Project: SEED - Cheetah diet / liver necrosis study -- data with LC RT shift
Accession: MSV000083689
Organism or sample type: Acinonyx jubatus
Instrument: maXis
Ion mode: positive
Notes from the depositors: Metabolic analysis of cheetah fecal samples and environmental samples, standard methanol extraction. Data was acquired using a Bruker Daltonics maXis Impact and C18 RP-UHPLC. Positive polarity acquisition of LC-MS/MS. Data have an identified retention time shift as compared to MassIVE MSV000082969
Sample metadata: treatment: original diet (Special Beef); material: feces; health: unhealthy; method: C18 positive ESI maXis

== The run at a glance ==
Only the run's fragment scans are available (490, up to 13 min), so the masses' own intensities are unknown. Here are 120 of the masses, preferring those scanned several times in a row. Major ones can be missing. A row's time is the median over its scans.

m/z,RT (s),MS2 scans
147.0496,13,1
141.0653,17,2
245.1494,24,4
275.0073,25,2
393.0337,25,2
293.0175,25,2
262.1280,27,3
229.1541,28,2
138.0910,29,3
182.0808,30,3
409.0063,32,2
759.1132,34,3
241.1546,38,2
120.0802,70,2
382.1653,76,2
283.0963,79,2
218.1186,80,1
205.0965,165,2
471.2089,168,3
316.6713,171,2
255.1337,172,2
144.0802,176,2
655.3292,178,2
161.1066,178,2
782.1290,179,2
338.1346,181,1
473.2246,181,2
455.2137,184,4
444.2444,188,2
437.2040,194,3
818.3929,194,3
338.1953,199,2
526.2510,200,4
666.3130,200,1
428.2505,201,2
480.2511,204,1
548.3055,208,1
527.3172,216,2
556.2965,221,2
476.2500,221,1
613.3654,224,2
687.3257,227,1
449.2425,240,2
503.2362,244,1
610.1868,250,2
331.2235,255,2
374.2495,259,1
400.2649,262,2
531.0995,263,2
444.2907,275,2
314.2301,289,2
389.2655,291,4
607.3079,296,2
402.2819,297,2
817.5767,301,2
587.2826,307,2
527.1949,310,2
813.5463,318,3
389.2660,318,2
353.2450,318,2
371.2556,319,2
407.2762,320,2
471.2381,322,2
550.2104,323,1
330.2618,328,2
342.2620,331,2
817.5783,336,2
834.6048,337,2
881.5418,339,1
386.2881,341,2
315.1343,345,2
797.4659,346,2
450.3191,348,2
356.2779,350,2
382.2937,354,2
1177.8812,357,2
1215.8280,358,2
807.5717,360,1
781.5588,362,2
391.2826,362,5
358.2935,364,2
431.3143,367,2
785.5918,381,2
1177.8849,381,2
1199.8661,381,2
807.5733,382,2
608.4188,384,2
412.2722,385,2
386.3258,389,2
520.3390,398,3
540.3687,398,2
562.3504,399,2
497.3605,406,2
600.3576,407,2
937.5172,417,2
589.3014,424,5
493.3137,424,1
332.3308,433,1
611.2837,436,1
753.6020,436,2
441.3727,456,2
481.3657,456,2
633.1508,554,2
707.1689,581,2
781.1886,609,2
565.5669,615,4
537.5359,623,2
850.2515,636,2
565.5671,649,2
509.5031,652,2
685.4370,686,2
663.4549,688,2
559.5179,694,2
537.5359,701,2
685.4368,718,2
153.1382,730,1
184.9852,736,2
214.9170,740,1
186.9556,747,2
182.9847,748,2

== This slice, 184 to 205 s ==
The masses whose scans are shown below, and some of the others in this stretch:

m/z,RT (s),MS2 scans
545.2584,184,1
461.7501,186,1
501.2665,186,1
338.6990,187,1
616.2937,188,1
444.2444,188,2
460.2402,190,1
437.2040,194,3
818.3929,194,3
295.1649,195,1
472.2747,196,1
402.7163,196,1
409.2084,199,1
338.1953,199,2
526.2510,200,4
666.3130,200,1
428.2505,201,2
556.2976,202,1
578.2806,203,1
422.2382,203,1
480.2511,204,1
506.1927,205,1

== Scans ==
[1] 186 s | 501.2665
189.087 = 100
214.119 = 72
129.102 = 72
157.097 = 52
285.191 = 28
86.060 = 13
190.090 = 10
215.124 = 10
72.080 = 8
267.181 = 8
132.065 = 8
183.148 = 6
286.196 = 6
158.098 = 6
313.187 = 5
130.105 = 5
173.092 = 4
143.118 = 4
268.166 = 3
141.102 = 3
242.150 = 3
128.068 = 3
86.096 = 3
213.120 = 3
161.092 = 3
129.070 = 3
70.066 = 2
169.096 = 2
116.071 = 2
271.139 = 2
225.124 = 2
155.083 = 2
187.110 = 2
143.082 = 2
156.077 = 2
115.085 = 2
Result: C21H37N6O8+; most likely C21H36N6O8 as [M+H]+. No structure assigned. (p = 0.90). Class: Carboxylic acids and derivatives.
Peak assignments: 183.148 C10H19N2O+; 173.092 C7H13N2O3+; 157.097 C7H13N2O2+; 143.118 C7H15N2O+; 132.065 C5H10NO3+; 129.102 C6H13N2O+; 86.060 C4H8NO+; 72.080 C4H10N+
Possible structures for C21H36N6O8 [M+H]+ (probability): 14% CC(C)C(NC(=O)CN)C(=O)NCC(=O)NC(C(=O)N1CC(O)CC1C(=O)NCC(=O)O)C(C)C (in silico); 86% none of these

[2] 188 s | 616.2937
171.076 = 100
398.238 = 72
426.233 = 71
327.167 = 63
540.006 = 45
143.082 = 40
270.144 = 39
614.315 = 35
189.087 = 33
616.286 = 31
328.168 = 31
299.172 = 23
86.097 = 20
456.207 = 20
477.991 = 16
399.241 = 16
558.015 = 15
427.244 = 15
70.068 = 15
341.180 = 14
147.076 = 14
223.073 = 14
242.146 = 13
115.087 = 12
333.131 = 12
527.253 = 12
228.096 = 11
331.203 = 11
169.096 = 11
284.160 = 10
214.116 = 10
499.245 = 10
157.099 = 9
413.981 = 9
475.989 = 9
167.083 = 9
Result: Fragments with one fitting formula: 115.087 C5H11N2O+, 86.097 C5H12N+. Possible markers: 86.097 (leucine or isoleucine immonium).

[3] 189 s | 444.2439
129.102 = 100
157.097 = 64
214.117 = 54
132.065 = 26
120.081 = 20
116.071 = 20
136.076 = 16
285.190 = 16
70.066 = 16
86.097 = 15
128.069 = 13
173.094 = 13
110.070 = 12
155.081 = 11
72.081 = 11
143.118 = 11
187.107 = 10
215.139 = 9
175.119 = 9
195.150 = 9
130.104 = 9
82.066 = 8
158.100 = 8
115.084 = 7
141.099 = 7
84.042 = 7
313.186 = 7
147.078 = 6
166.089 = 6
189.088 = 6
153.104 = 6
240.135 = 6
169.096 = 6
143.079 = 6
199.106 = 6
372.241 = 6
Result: C19H34N5O7+; most likely C19H33N5O7 as [M+H]+. No structure assigned. A better scan would help confirm this. (p = 0.79).
Peak assignments: 313.186 C14H25N4O4+ loss of C5H9NO3; 285.190 C13H25N4O3+ loss of C6H9NO4; 215.139 C10H19N2O3+; 214.117 C9H16N3O3+; 199.106 C9H15N2O3+; 195.150 C11H19N2O+; 187.107 C8H15N2O3+; 175.119 C6H15N4O2+; 173.094 C12H13O+; 169.096 C8H13N2O2+; 157.097 C7H13N2O2+; 155.081 C7H11N2O2+; 143.118 C7H15N2O+; 136.076 C8H10NO+; 132.065 C5H10NO3+; 129.102 C6H13N2O+; 128.069 C6H10NO2+; 120.081 C8H10N+; 116.071 C5H10NO2+; 110.070 C5H8N3+; 86.097 C5H12N+; 82.066 C5H8N+; 72.081 C4H10N+; 70.066 C4H8N+
Possible structures for C19H33N5O7 [M+H]+ (probability): 10% CC(C)C(NC(=O)CN)C(=O)NCC(=O)NC(C(=O)N1CC(O)CC1C(=O)O)C(C)C (in silico); 90% none of these

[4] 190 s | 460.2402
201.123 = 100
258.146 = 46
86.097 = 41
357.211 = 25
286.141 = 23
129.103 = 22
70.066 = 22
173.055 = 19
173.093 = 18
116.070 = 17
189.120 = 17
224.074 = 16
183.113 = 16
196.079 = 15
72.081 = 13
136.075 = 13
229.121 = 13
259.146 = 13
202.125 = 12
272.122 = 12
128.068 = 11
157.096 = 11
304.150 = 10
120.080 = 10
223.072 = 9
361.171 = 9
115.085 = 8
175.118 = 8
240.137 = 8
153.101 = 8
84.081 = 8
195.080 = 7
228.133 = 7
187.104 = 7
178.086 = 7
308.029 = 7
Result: Tentative composition C19H34N5O8+. (p = 0.69).
Peak assignments: 361.171 C14H25N4O7+ loss of C5H9NO; 357.211 C16H29N4O5+ loss of C3H5NO3; 272.122 C11H18N3O5+ loss of C8H16N2O3; 240.137 C16H18NO+; 229.121 C15H17O2+; 228.133 C10H18N3O3+; 201.123 C9H17N2O3+; 195.080 C14H11O+; 183.113 C9H15N2O2+; 178.086 C10H12NO2+; 175.118 C6H15N4O2+; 173.055 C6H9N2O4+; 157.096 C7H13N2O2+; 153.101 C8H13N2O+; 136.075 C8H10NO+; 120.080 C8H10N+; 116.070 C5H10NO2+; 115.085 C5H11N2O+; 86.097 C5H12N+; 84.081 C5H10N+; 72.081 C4H10N+; 70.066 C4H8N+

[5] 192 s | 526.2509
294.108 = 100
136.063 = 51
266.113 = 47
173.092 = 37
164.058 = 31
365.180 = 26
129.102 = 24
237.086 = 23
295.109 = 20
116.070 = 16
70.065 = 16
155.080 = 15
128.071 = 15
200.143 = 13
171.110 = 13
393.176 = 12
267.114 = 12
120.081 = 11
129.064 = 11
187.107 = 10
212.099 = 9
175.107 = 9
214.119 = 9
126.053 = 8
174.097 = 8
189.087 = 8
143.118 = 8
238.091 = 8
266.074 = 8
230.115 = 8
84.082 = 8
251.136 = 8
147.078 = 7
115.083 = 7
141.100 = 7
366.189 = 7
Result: Fragments with one fitting formula: 116.070 C5H10NO2+, 84.082 C5H10N+, 70.065 C4H8N+. Possible markers: 70.065 (proline immonium).

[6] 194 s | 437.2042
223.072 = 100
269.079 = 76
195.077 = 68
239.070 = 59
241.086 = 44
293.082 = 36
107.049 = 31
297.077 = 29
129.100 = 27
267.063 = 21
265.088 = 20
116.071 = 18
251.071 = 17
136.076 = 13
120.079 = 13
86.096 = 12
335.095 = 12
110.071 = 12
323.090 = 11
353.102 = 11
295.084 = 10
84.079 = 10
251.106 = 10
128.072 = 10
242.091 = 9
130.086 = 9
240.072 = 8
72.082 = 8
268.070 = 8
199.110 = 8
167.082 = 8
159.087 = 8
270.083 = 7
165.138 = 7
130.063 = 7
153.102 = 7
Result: Fragments with one fitting formula: 116.071 C5H10NO2+, 86.096 C5H12N+, 84.079 C5H10N+, 72.082 C4H10N+. Ranked ion formulas (unconfirmed): C25H29N2O5+, score 0.24.

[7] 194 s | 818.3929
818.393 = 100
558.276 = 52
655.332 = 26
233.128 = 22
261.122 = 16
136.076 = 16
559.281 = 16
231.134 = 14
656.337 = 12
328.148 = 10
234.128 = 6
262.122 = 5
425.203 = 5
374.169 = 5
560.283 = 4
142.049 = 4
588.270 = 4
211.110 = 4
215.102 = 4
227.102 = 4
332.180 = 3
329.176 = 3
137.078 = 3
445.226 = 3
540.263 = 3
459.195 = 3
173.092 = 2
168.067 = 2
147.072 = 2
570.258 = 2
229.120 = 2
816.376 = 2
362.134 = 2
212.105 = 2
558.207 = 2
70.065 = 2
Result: Tentative composition C38H56N7O13+. (p = 0.64).
Peak assignments: 818.393 precursor; 261.122 C14H17N2O3+; 233.128 C13H17N2O2+; 212.105 C14H14NO+; 211.110 C15H15O+; 173.092 C7H13N2O3+; 142.049 C6H8NO3+; 136.076 C8H10NO+

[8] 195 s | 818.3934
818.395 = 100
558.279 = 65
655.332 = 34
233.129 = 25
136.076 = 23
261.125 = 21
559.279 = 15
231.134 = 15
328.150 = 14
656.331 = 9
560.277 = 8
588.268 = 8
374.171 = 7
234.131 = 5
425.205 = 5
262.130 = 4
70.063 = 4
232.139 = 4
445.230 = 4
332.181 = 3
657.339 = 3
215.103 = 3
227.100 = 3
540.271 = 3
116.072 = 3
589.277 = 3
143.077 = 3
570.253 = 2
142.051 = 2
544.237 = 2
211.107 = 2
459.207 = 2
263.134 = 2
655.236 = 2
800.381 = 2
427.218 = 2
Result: Tentative composition C38H56N7O13+. (p = 0.64).
Peak assignments: 818.395 precursor; 136.076 C8H10NO+; 70.063 C4H8N+

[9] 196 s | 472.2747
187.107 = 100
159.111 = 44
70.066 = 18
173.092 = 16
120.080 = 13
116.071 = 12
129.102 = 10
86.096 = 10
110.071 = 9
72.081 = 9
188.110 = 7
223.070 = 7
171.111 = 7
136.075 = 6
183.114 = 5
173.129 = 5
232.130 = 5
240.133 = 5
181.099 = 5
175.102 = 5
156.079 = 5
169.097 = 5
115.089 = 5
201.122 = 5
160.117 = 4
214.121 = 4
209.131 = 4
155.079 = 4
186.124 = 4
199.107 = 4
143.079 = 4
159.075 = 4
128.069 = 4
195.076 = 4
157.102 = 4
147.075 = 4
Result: C21H38N5O7+; most likely C21H37N5O7 as [M+H]+. No structure assigned. (p = 0.87). Class: Polypeptides. A better scan would help confirm this.
Peak assignments: 240.133 C11H18N3O3+; 223.070 C10H11N2O4+; 214.121 C14H16NO+; 209.131 C16H17+; 201.122 C9H17N2O3+; 187.107 C8H15N2O3+; 183.114 C14H15+; 181.099 C14H13+; 173.129 C8H17N2O2+; 173.092 C7H13N2O3+; 171.111 C8H15N2O2+; 169.097 C8H13N2O2+; 159.111 C7H15N2O2+; 156.079 C11H10N+; 136.075 C8H10NO+; 129.102 C6H13N2O+; 120.080 C8H10N+; 116.071 C5H10NO2+; 110.071 C5H8N3+; 86.096 C5H12N+; 72.081 C4H10N+; 70.066 C4H8N+

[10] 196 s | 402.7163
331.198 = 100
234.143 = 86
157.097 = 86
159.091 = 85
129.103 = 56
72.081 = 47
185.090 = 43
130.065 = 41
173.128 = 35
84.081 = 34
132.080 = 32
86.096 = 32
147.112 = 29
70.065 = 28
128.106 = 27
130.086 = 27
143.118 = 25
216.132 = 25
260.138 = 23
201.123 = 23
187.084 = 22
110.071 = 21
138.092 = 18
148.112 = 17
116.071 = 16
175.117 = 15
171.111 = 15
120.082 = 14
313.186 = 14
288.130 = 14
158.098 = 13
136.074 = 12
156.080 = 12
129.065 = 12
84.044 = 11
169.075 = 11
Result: Fragments with one fitting formula: 132.080 C9H10N+, 116.071 C5H10NO2+, 86.096 C5H12N+, 84.081 C5H10N+, 72.081 C4H10N+, 70.065 C4H8N+. Possible markers: 86.096 (leucine or isoleucine immonium), 84.081 (lysine or pipecolate immonium), 70.065 (proline immonium).

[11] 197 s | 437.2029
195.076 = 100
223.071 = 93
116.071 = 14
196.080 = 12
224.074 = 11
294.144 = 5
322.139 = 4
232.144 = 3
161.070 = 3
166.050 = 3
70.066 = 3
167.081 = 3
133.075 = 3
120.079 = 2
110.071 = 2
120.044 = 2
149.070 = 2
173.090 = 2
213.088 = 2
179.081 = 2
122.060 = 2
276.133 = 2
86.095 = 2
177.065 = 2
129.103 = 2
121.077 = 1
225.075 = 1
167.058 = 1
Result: Tentative composition C20H29N4O7+. (p = 0.58).
Peak assignments: 223.071 C10H11N2O4+; 195.076 C9H11N2O3+; 116.071 C5H10NO2+

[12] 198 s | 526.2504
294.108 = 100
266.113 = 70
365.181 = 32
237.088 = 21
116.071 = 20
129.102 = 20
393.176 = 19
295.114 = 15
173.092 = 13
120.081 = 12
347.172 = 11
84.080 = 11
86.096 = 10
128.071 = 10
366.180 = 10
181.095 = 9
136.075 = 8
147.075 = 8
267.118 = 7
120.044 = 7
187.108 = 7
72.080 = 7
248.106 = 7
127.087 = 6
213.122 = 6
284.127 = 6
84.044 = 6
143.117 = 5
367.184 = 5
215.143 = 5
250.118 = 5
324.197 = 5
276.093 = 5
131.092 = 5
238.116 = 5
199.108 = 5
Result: Fragments with one fitting formula: 116.071 C5H10NO2+, 86.096 C5H12N+, 84.080 C5H10N+, 72.080 C4H10N+.

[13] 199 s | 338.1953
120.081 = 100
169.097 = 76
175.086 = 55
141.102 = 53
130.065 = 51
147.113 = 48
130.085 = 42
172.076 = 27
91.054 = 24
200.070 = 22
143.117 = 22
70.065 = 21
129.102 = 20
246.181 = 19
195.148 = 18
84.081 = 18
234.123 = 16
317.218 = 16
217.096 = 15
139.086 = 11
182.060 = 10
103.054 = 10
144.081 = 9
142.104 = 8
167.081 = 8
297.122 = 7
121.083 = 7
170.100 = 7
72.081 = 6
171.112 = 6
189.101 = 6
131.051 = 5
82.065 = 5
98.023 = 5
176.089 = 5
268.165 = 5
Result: Fragments with one fitting formula: 84.081 C5H10N+, 72.081 C4H10N+, 70.065 C4H8N+. Possible markers: 84.081 (lysine or pipecolate immonium), 70.065 (proline immonium).

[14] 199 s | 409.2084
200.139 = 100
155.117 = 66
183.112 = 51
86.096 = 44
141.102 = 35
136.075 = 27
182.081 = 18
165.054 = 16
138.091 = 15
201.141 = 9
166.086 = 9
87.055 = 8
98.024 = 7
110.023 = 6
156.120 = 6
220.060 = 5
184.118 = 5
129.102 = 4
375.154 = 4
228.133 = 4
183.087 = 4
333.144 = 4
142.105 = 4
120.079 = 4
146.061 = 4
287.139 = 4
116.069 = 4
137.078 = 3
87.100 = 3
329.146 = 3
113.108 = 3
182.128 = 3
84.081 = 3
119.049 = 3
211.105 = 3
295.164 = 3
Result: Tentatively Asn-Leu-Tyr, CC(C)CC(NC(=O)C(N)CC(N)=O)C(=O)NC(Cc1ccc(O)cc1)C(=O)O or a related isomer (C19H28N4O6, [M+H]+). (p = 0.52). Class: Polypeptides.
Peak assignments: 228.133 C10H18N3O3+ loss of C9H11NO3; 220.060 C11H10NO4+ loss of C8H19N3O2; 200.139 C9H18N3O2+; 183.112 C9H15N2O2+; 182.081 C9H12NO3+; 166.086 C9H12NO2+; 165.054 C9H9O3+; 155.117 C8H15N2O+; 141.102 C7H13N2O+; 138.091 C8H12NO+; 136.075 C8H10NO+; 129.102 C6H13N2O+; 110.023 C5H4NO2+; 98.024 C4H4NO2+; 87.055 C3H7N2O+; 86.096 C5H12N+
Possible structures for C19H28N4O6 [M+H]+ (probability): 42% Asn-Leu-Tyr, CC(C)CC(NC(=O)C(N)CC(N)=O)C(=O)NC(Cc1ccc(O)cc1)C(=O)O; 10% Asn-Ile-Tyr, CCC(C)C(NC(=O)C(N)CC(N)=O)C(=O)NC(Cc1ccc(O)cc1)C(=O)O; 48% none of these

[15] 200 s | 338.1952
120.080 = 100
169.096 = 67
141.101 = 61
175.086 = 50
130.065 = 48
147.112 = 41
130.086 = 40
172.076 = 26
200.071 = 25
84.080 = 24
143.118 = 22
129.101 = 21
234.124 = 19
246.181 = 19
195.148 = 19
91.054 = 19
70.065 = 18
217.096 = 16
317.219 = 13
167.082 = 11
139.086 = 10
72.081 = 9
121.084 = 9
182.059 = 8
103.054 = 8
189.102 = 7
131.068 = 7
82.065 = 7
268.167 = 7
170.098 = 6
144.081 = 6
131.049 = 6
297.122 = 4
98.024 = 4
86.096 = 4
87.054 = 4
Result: Fragments with one fitting formula: 84.080 C5H10N+, 82.065 C5H8N+, 72.081 C4H10N+, 70.065 C4H8N+. Possible markers: 84.080 (lysine or pipecolate immonium), 70.065 (proline immonium).

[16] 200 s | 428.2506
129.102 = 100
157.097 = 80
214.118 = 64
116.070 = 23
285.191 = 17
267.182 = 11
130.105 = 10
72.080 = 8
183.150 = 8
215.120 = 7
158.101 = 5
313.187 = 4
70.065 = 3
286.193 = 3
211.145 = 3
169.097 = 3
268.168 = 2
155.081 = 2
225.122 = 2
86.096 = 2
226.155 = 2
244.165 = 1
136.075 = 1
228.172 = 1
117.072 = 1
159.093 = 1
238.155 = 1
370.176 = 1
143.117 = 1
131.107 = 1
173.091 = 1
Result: Tentatively CC(C)C(NC(=O)CN)C(=O)NCC(=O)NC(C(=O)N1CCCC1C(=O)O)C(C)C or a related isomer (C19H33N5O6, [M+H]+). (p = 0.61). Class: Polypeptides.
Peak assignments: 214.118 C9H16N3O3+; 183.150 C10H19N2O+; 157.097 C7H13N2O2+; 129.102 C6H13N2O+; 116.070 C5H10NO2+; 72.080 C4H10N+

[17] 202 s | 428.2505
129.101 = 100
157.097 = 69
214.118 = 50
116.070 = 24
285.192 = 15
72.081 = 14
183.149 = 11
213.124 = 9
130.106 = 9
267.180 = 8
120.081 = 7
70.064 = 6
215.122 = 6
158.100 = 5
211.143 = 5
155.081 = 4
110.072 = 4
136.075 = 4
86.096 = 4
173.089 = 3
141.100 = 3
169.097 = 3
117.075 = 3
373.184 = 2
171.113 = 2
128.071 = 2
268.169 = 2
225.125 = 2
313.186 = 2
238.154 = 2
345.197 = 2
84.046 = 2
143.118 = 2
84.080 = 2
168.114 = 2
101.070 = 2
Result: Tentatively CC(C)C(NC(=O)CN)C(=O)NCC(=O)NC(C(=O)N1CCCC1C(=O)O)C(C)C or a related isomer (C19H33N5O6, [M+H]+). (p = 0.60). Class: Polypeptides.
Peak assignments: 214.118 C9H16N3O3+; 211.143 C11H19N2O2+; 183.149 C10H19N2O+; 157.097 C7H13N2O2+; 155.081 C7H11N2O2+; 129.101 C6H13N2O+; 120.081 C8H10N+; 116.070 C5H10NO2+; 72.081 C4H10N+; 70.064 C4H8N+

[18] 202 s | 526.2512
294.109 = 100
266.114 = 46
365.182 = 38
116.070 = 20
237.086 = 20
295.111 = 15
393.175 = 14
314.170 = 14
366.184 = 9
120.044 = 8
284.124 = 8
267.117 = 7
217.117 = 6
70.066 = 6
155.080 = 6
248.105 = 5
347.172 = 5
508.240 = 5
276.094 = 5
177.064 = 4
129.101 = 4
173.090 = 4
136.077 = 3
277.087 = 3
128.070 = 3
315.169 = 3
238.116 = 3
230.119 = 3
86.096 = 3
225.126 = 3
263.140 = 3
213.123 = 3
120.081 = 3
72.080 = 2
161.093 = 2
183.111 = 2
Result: Fragments with one fitting formula: 116.070 C5H10NO2+, 70.066 C4H8N+. Ranked ion formulas (unconfirmed): C28H36N3O7+, score 0.24.

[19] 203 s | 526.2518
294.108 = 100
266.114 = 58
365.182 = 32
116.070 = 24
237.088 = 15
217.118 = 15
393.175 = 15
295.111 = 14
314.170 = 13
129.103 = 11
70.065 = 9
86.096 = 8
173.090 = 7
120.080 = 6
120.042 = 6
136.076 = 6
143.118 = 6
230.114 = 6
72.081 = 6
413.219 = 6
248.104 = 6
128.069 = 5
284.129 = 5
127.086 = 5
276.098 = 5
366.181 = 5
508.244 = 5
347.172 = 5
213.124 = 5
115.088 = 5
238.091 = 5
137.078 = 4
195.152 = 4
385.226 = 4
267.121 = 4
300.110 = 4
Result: Fragments with one fitting formula: 120.080 C8H10N+, 116.070 C5H10NO2+, 86.096 C5H12N+, 72.081 C4H10N+, 70.065 C4H8N+. Ranked ion formulas (unconfirmed): C28H36N3O7+, score 0.25.

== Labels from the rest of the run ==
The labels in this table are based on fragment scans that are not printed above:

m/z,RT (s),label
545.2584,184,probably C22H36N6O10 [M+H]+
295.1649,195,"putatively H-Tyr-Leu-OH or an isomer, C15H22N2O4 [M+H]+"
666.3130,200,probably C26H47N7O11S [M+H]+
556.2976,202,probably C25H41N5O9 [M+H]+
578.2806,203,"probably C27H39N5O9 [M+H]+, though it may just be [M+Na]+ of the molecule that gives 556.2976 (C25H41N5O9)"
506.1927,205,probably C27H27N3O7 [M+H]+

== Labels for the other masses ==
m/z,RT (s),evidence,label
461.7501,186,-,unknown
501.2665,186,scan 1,probably C21H36N6O8 [M+H]+
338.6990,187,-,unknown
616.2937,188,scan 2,unknown
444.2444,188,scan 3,probably C19H33N5O7 [M+H]+
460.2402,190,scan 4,tentatively C19H34N5O8+
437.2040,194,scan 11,tentatively C20H29N4O7+
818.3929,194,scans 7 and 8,tentatively C38H56N7O13+
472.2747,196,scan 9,probably C21H37N5O7 [M+H]+
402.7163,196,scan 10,unknown
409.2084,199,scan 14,"tentatively Asn-Leu-Tyr or an isomer, C19H28N4O6 [M+H]+"
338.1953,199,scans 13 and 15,unknown
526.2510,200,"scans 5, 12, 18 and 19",unknown
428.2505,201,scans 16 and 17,"tentatively CC(C)C(NC(=O)CN)C(=O)NCC(=O)NC(C(=O)N1CCCC1C(=O)O)C(C)C or an isomer, C19H33N5O6 [M+H]+"
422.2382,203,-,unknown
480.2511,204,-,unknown